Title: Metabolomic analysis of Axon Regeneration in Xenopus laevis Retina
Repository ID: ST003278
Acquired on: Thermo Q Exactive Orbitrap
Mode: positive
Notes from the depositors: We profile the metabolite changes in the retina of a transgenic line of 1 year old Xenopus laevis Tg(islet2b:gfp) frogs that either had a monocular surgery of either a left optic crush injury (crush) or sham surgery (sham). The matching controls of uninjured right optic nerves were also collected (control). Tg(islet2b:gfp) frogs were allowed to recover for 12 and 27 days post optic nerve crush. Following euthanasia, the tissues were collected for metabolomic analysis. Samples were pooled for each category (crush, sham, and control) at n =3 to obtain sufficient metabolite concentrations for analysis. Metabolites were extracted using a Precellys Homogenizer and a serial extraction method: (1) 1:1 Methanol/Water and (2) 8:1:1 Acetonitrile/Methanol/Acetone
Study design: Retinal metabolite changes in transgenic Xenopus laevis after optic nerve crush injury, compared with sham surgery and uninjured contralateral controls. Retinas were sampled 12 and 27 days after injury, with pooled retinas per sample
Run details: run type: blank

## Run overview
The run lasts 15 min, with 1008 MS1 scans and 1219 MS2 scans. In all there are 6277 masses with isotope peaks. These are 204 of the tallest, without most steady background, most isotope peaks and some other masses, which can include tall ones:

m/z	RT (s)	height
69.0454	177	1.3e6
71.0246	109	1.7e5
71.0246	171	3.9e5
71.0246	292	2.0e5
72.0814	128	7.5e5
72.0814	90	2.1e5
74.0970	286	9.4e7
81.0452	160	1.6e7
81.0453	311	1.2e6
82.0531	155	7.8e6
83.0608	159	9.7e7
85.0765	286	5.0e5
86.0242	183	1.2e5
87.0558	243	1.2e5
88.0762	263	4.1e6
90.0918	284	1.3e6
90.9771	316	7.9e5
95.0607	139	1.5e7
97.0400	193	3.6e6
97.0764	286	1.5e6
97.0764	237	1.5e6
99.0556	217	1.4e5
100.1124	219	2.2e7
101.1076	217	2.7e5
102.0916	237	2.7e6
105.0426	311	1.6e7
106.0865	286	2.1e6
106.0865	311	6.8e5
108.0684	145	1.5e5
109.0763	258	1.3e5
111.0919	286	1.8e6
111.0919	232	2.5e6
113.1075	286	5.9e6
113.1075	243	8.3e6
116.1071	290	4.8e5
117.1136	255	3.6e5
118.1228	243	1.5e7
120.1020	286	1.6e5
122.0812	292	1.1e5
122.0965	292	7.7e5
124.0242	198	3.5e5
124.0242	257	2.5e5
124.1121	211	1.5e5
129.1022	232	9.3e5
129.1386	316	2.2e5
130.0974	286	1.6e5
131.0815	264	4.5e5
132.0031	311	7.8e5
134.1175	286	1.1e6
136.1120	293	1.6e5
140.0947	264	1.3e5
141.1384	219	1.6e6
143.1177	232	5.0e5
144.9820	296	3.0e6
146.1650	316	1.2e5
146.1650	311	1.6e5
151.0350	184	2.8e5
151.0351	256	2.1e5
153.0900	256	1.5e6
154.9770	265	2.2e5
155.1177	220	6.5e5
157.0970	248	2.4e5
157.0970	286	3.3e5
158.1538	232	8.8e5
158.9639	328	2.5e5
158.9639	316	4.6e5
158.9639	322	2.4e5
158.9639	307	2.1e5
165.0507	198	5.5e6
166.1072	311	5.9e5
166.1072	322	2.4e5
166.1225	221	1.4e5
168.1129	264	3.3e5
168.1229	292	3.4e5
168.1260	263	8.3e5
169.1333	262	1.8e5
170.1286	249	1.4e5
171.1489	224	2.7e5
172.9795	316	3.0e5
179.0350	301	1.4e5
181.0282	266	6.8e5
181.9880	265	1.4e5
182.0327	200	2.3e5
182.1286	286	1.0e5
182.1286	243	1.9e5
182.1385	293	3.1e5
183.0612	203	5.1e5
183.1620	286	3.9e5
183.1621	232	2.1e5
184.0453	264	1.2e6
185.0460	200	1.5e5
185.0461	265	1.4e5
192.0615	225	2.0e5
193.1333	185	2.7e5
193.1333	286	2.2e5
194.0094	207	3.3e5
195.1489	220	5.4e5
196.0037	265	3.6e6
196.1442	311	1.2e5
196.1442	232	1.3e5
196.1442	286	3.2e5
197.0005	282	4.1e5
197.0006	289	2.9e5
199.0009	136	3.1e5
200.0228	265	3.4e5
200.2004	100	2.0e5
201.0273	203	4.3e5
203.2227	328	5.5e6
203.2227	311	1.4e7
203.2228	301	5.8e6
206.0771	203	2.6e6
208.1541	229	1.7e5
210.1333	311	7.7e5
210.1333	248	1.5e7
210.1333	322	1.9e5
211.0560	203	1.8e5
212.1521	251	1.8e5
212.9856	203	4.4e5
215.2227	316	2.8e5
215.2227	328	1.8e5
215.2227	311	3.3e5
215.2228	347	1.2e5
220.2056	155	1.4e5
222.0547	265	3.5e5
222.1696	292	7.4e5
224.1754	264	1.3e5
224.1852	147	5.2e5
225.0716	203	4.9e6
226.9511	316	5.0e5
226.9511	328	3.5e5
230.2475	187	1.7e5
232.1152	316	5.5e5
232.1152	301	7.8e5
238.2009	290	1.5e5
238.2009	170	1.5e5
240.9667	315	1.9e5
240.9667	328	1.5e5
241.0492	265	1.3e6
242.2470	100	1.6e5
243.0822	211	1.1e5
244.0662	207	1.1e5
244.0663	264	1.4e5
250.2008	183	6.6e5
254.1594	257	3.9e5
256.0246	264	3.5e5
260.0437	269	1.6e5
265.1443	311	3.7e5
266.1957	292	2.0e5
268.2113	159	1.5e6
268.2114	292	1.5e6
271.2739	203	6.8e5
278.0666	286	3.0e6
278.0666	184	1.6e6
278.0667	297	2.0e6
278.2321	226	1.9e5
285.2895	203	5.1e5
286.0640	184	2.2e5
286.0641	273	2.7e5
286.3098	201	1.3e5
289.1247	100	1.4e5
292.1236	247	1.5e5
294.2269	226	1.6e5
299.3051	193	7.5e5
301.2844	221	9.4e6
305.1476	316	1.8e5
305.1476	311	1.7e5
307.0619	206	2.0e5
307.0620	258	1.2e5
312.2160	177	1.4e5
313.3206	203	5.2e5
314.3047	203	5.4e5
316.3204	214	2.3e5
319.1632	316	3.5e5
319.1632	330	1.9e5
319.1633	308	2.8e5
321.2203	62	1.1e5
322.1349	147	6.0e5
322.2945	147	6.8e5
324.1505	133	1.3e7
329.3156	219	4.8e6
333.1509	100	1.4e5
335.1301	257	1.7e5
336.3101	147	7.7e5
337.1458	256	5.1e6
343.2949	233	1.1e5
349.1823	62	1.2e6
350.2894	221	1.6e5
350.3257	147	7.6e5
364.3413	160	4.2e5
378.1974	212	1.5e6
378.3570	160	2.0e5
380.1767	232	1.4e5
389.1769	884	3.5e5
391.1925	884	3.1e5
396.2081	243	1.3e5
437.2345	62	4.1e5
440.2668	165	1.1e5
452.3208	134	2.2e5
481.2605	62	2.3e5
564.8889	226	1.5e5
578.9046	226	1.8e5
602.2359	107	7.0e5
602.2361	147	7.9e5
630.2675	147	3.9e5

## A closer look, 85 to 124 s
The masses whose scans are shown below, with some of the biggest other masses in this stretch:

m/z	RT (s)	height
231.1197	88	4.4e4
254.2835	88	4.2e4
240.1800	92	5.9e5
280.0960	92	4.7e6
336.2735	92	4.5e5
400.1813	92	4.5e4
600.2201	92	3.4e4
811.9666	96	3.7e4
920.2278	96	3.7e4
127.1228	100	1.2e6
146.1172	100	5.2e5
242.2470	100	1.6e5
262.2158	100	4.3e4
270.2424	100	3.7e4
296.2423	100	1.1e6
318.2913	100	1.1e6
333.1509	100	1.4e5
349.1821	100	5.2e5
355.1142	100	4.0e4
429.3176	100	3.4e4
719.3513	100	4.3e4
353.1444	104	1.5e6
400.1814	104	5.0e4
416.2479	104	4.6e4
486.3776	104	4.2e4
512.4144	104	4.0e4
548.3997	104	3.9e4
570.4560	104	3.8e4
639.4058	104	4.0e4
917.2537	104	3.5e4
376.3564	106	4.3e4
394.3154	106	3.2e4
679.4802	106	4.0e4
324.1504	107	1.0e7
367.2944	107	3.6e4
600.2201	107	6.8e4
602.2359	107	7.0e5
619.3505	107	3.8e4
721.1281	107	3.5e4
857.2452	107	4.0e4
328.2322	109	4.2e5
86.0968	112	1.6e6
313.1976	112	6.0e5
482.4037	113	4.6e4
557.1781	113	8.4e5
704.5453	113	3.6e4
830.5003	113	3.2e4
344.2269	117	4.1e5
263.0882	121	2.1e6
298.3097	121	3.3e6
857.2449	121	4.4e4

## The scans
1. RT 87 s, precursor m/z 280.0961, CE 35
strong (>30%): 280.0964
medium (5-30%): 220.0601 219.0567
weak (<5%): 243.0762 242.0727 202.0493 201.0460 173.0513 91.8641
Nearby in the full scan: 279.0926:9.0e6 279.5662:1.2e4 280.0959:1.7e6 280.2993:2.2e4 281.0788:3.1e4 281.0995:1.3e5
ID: Probably not a sample metabolite as such: calcium adduct ion, CaC11H18N3O3+. (p = 0.67)

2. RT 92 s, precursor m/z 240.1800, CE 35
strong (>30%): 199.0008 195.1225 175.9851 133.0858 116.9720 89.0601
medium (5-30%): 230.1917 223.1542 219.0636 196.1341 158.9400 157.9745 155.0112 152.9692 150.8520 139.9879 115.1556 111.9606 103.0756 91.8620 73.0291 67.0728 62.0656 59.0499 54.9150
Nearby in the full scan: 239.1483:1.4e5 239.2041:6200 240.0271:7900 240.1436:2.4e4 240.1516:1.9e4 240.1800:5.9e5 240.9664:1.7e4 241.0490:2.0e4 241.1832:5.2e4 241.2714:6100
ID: Likely formula C10H22O5 ([M+NH4]+, ion C10H26NO5+). Much of the strong signal is not assigned to this ion.

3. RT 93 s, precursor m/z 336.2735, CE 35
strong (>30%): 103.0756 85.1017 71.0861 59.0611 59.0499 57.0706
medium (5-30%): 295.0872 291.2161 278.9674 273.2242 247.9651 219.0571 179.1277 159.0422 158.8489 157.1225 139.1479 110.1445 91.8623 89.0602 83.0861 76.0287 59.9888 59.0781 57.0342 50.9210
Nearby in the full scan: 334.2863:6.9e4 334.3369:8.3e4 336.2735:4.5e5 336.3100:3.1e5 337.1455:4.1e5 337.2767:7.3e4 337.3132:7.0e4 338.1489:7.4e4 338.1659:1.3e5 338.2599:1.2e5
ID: Best ion formula, uncertain: C17H38NO5+. (p = 0.88).
Assigned peaks: 57.0342 C3H5O+; 57.0706 C4H9+; 59.0499 C3H7O+; 71.0861 C5H11+; 83.0861 C6H11+; 85.1017 C6H13+; 103.0756 C5H11O2+; 139.1479 C10H19+; 157.1225 C9H17O2+; 179.1277 C8H19O4+; 291.2161 C15H31O5+ loss of C2H7N

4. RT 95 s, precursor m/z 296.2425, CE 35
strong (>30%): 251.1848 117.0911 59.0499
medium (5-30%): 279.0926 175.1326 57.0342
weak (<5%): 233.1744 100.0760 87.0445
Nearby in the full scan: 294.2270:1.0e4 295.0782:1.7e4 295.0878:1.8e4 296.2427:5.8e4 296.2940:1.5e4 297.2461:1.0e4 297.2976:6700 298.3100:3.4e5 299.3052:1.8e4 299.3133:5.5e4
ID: Best ion formula, uncertain: C14H34NO5+. (p = 0.71).
Possible structures for C14H30O5 [M+NH4]+ (probability): CCOCC(C)OCC(C)OCC(C)OCC(C)O, p=27%; 2-[2-[2-(2-ethoxypropoxy)propoxy]propoxy]propan-1-ol, CCOC(C)COC(C)COC(C)COC(C)CO, p=8%; CCOCCCOCCCOCCCOCCCO (in silico), p=3%; none of these, p=62%
Assigned peaks: 57.0342 C3H5O+; 59.0499 C3H7O+; 87.0445 C4H7O2+; 117.0911 C6H13O2+; 251.1848 C12H27O5+ loss of C2H7N

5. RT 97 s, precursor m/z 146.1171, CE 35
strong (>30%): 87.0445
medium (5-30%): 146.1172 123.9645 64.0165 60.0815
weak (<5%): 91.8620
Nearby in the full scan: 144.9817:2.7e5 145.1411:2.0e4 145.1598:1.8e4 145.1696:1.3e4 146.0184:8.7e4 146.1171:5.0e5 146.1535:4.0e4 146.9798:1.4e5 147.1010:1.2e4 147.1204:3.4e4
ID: [M]+ of C7H16NO2; a weak lead is Acetylcholine, CC(=O)OCC[N+](C)(C)C or something close to it. (p = 0.52).
Possible structures for C7H16NO2 [M]+ (probability): Acetylcholine, CC(=O)OCC[N+](C)(C)C, p=35%; Deoxycarnitine, C[N+](C)(C)CCCC(=O)O, p=5%; none of these, p=60%
Assigned peaks: 60.0815 C3H10N+ loss of C4H6O2; 87.0445 C4H7O2+ loss of C3H9N; 146.1172 C7H16NO2+ (precursor)

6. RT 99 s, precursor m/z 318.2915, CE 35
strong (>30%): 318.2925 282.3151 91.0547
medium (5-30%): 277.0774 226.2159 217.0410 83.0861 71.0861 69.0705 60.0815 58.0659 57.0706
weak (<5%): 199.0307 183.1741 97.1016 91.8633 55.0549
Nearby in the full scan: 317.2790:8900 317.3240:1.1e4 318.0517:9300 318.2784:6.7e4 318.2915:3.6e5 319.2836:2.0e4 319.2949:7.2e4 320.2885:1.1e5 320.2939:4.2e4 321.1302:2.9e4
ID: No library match. Candidate ion formulas, none certain: C19H41ClN+ 0.18. Mass differences fit HCl to 282.3151. By mass alone: 91.0547 C7H7+, 83.0861 C6H11+, 71.0861 C5H11+, 69.0705 C5H9+, 60.0815 C3H10N+, 58.0659 C3H8N+, 57.0706 C4H9+.

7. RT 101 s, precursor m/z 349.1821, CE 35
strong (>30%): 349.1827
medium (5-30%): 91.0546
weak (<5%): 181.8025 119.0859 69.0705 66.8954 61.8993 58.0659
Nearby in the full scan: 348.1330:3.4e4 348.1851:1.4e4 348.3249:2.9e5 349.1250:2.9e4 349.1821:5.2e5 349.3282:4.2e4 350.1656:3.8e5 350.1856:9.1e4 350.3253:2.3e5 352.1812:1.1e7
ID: [M+Na]+ of C14H30O8, probably heptaethylene glycol, OCCOCCOCCOCCOCCOCCOCCO. Another ion of the same compound would help confirm this. (p = 0.87).
Assigned peaks: 69.0705 C5H9+; 91.0546 C7H7+; 119.0859 C9H11+; 349.1827 C14H30NaO8+ (precursor)

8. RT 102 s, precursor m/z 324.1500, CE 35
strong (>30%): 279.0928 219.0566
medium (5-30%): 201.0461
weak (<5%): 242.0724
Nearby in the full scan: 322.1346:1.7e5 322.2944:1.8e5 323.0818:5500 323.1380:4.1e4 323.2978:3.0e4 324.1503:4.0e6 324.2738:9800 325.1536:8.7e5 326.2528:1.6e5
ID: Best ion formula, uncertain: C20H23NOP+. (p = 0.59).
Assigned peaks: 201.0461 C12H10OP+; 279.0928 C18H16OP+ loss of C2H7N

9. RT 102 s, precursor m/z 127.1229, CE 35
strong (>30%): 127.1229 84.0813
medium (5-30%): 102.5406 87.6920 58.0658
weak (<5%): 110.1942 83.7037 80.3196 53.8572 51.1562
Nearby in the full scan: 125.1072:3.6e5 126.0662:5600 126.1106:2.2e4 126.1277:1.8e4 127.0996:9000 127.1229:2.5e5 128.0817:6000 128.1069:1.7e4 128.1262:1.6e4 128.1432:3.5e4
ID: Composition C7H15N2+; not identified further. (p = 1.00).
Assigned peaks: 58.0658 C3H8N+ loss of C4H7N; 84.0813 C5H10N+ loss of C2H5N; 127.1229 C7H15N2+ (precursor)

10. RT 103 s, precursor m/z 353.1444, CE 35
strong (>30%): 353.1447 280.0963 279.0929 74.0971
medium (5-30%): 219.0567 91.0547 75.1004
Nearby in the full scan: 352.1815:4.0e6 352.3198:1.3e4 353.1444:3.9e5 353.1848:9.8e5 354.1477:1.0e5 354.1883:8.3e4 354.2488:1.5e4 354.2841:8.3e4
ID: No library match. No confident formula. By mass alone: 91.0547 C7H7+, 74.0971 C4H12N+. The spectrum may be mixed.

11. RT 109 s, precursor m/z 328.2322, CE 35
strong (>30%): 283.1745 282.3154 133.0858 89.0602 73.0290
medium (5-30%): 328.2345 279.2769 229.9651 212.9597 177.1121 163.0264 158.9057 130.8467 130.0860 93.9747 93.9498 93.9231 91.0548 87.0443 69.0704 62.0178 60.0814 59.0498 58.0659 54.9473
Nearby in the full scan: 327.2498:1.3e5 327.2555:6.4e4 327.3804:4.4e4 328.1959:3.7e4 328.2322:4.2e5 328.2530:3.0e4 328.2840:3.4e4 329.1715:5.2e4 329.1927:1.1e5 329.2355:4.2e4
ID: Best ion formula, uncertain: C14H34NO7+. The call may need more than this one scan. (p = 0.71).
Possible structures for C14H30O7 [M+NH4]+ (probability): CCC(CO)(CO)COCCOCCOCCOCCO, p=26%; none of these, p=74%
Assigned peaks: 59.0498 C3H7O+; 69.0704 C5H9+; 73.0290 C3H5O2+; 87.0443 C4H7O2+; 89.0602 C4H9O2+; 91.0548 C7H7+; 133.0858 C6H13O3+; 177.1121 C8H17O4+; 283.1745 C12H27O7+ loss of C2H7N; 328.2345 C14H34NO7+ (precursor)

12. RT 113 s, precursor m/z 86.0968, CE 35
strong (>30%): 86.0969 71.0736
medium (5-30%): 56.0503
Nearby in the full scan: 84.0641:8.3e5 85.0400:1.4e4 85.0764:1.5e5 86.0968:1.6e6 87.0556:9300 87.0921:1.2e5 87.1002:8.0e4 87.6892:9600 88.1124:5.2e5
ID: Best ion formula, uncertain: C5H12N+. This scan alone may not settle the call. (p = 0.82).
Possible structures (probability): n,n,n-trimethylethenaminium, C=C[N+](C)(C)C as [M]+, p=12%; diethyl(methanidylidene)azanium, [CH-]=[N+](CC)CC as [M+H]+, p=5%; none of these, p=83%
Assigned peaks: 56.0503 C3H6N+ loss of C2H6; 86.0969 C5H12N+ (precursor)

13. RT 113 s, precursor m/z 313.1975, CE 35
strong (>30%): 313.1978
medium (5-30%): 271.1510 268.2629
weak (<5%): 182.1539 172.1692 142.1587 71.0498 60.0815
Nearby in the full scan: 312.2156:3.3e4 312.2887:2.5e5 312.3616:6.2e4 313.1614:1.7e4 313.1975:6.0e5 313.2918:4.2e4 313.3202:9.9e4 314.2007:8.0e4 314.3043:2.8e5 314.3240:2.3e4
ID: Best ion formula, uncertain: C15H30NaO5+. This scan alone may not settle the call.

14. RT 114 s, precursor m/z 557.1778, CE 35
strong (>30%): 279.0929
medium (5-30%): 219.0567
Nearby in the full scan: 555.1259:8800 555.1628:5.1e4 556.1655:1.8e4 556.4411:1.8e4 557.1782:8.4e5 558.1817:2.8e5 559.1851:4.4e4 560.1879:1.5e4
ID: Composition C36H31O2P2+; not identified further.

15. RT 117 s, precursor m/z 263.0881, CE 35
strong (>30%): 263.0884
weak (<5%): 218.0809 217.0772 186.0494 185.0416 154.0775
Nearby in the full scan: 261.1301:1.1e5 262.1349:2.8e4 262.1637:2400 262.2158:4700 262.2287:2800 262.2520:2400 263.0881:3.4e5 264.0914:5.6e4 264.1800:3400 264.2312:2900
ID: [M]+ of C18H15S; a weak lead is triphenylsulfonium, c1ccc([S+](c2ccccc2)c2ccccc2)cc1 or something close to it. (p = 0.52).
Possible structures for C18H15S [M]+ (probability): triphenylsulfonium, c1ccc([S+](c2ccccc2)c2ccccc2)cc1, p=49%; none of these, p=51%
Assigned peaks: 154.0775 C12H10+•; 185.0416 C12H9S+ loss of C6H6; 186.0494 C12H10S+•; 263.0884 C18H15S+ (precursor)

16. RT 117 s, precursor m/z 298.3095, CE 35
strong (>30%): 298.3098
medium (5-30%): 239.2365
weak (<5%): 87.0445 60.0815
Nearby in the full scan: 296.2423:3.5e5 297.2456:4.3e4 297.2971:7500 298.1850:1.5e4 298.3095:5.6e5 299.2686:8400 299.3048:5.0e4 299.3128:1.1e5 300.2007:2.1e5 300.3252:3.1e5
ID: Composition C19H40NO+; not identified further. (p = 0.99).
Assigned peaks: 60.0815 C3H10N+; 239.2365 C16H31O+ loss of C3H9N; 298.3098 C19H40NO+ (precursor)

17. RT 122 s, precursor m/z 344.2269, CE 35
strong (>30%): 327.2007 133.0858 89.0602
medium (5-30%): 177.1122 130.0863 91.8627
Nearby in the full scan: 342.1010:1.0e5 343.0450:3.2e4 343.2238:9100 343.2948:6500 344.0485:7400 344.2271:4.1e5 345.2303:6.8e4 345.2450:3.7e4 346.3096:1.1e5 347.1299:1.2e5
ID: heptaethylene glycol, OCCOCCOCCOCCOCCOCCOCCO; C14H30O8, [M+NH4]+. No standard was run. (p = 0.94).
Possible structures for C14H30O8 [M+NH4]+ (probability): heptaethylene glycol, OCCOCCOCCOCCOCCOCCOCCO, p=94%; none of these, p=6%
Assigned peaks: 89.0602 C4H9O2+ (piece *CCOCCO); 133.0858 C6H13O3+ (piece *CCOCCOCCO); 177.1122 C8H17O4+ (piece *CCOCCOCCOCCO); 327.2007 C14H31O8+ loss of NH3

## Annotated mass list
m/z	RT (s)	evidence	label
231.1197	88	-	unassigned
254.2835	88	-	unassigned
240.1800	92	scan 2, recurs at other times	probably C10H22O5 [M+NH4]+ (the spectrum may be mixed) (perhaps background, or a peak's tail)
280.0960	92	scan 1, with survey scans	probably an isotope peak of 279.0926
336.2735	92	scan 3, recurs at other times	tentatively C17H38NO5+ (perhaps background, or a peak's tail)
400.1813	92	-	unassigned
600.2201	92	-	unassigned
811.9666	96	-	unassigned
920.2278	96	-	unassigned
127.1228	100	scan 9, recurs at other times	C7H15N2+ (perhaps background, or a peak's tail)
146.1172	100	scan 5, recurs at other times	tentatively Acetylcholine or an isomer, C7H16NO2 [M]+ (perhaps background, or a peak's tail)
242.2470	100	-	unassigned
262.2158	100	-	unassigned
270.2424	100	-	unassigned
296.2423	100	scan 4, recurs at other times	tentatively C14H34NO5+ (perhaps background, or a peak's tail)
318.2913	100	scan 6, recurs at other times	unassigned (perhaps background, or a peak's tail)
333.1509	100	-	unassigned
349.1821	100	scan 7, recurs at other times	likely heptaethylene glycol, C14H30O8 [M+Na]+, usually a lab contaminant (perhaps background, or a peak's tail)
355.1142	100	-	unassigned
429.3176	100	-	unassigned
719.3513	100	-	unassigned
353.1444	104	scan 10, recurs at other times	unassigned (perhaps background, or a peak's tail)
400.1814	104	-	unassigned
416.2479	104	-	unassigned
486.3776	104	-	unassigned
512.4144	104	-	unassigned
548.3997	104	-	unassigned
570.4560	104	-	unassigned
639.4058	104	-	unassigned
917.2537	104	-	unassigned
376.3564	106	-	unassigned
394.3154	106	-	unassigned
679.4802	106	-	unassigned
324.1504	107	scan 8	tentatively C20H23NOP+
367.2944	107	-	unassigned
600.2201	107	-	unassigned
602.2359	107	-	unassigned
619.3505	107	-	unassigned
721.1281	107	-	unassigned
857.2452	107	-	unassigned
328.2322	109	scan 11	tentatively C14H34NO7+
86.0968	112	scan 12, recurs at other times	tentatively C5H12N+ (perhaps background, or a peak's tail)
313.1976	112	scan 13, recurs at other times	tentatively C15H30NaO5+ (perhaps background, or a peak's tail)
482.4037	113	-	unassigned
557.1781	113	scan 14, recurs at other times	probably C36H31O2P2+ (perhaps background, or a peak's tail)
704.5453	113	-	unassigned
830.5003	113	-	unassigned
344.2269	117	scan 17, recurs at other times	heptaethylene glycol, C14H30O8 [M+NH4]+, usually a lab contaminant (perhaps background, or a peak's tail)
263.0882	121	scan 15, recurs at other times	tentatively triphenylsulfonium or an isomer, C18H15S [M]+ (perhaps background, or a peak's tail)
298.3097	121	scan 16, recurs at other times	C19H40NO+ (perhaps background, or a peak's tail)
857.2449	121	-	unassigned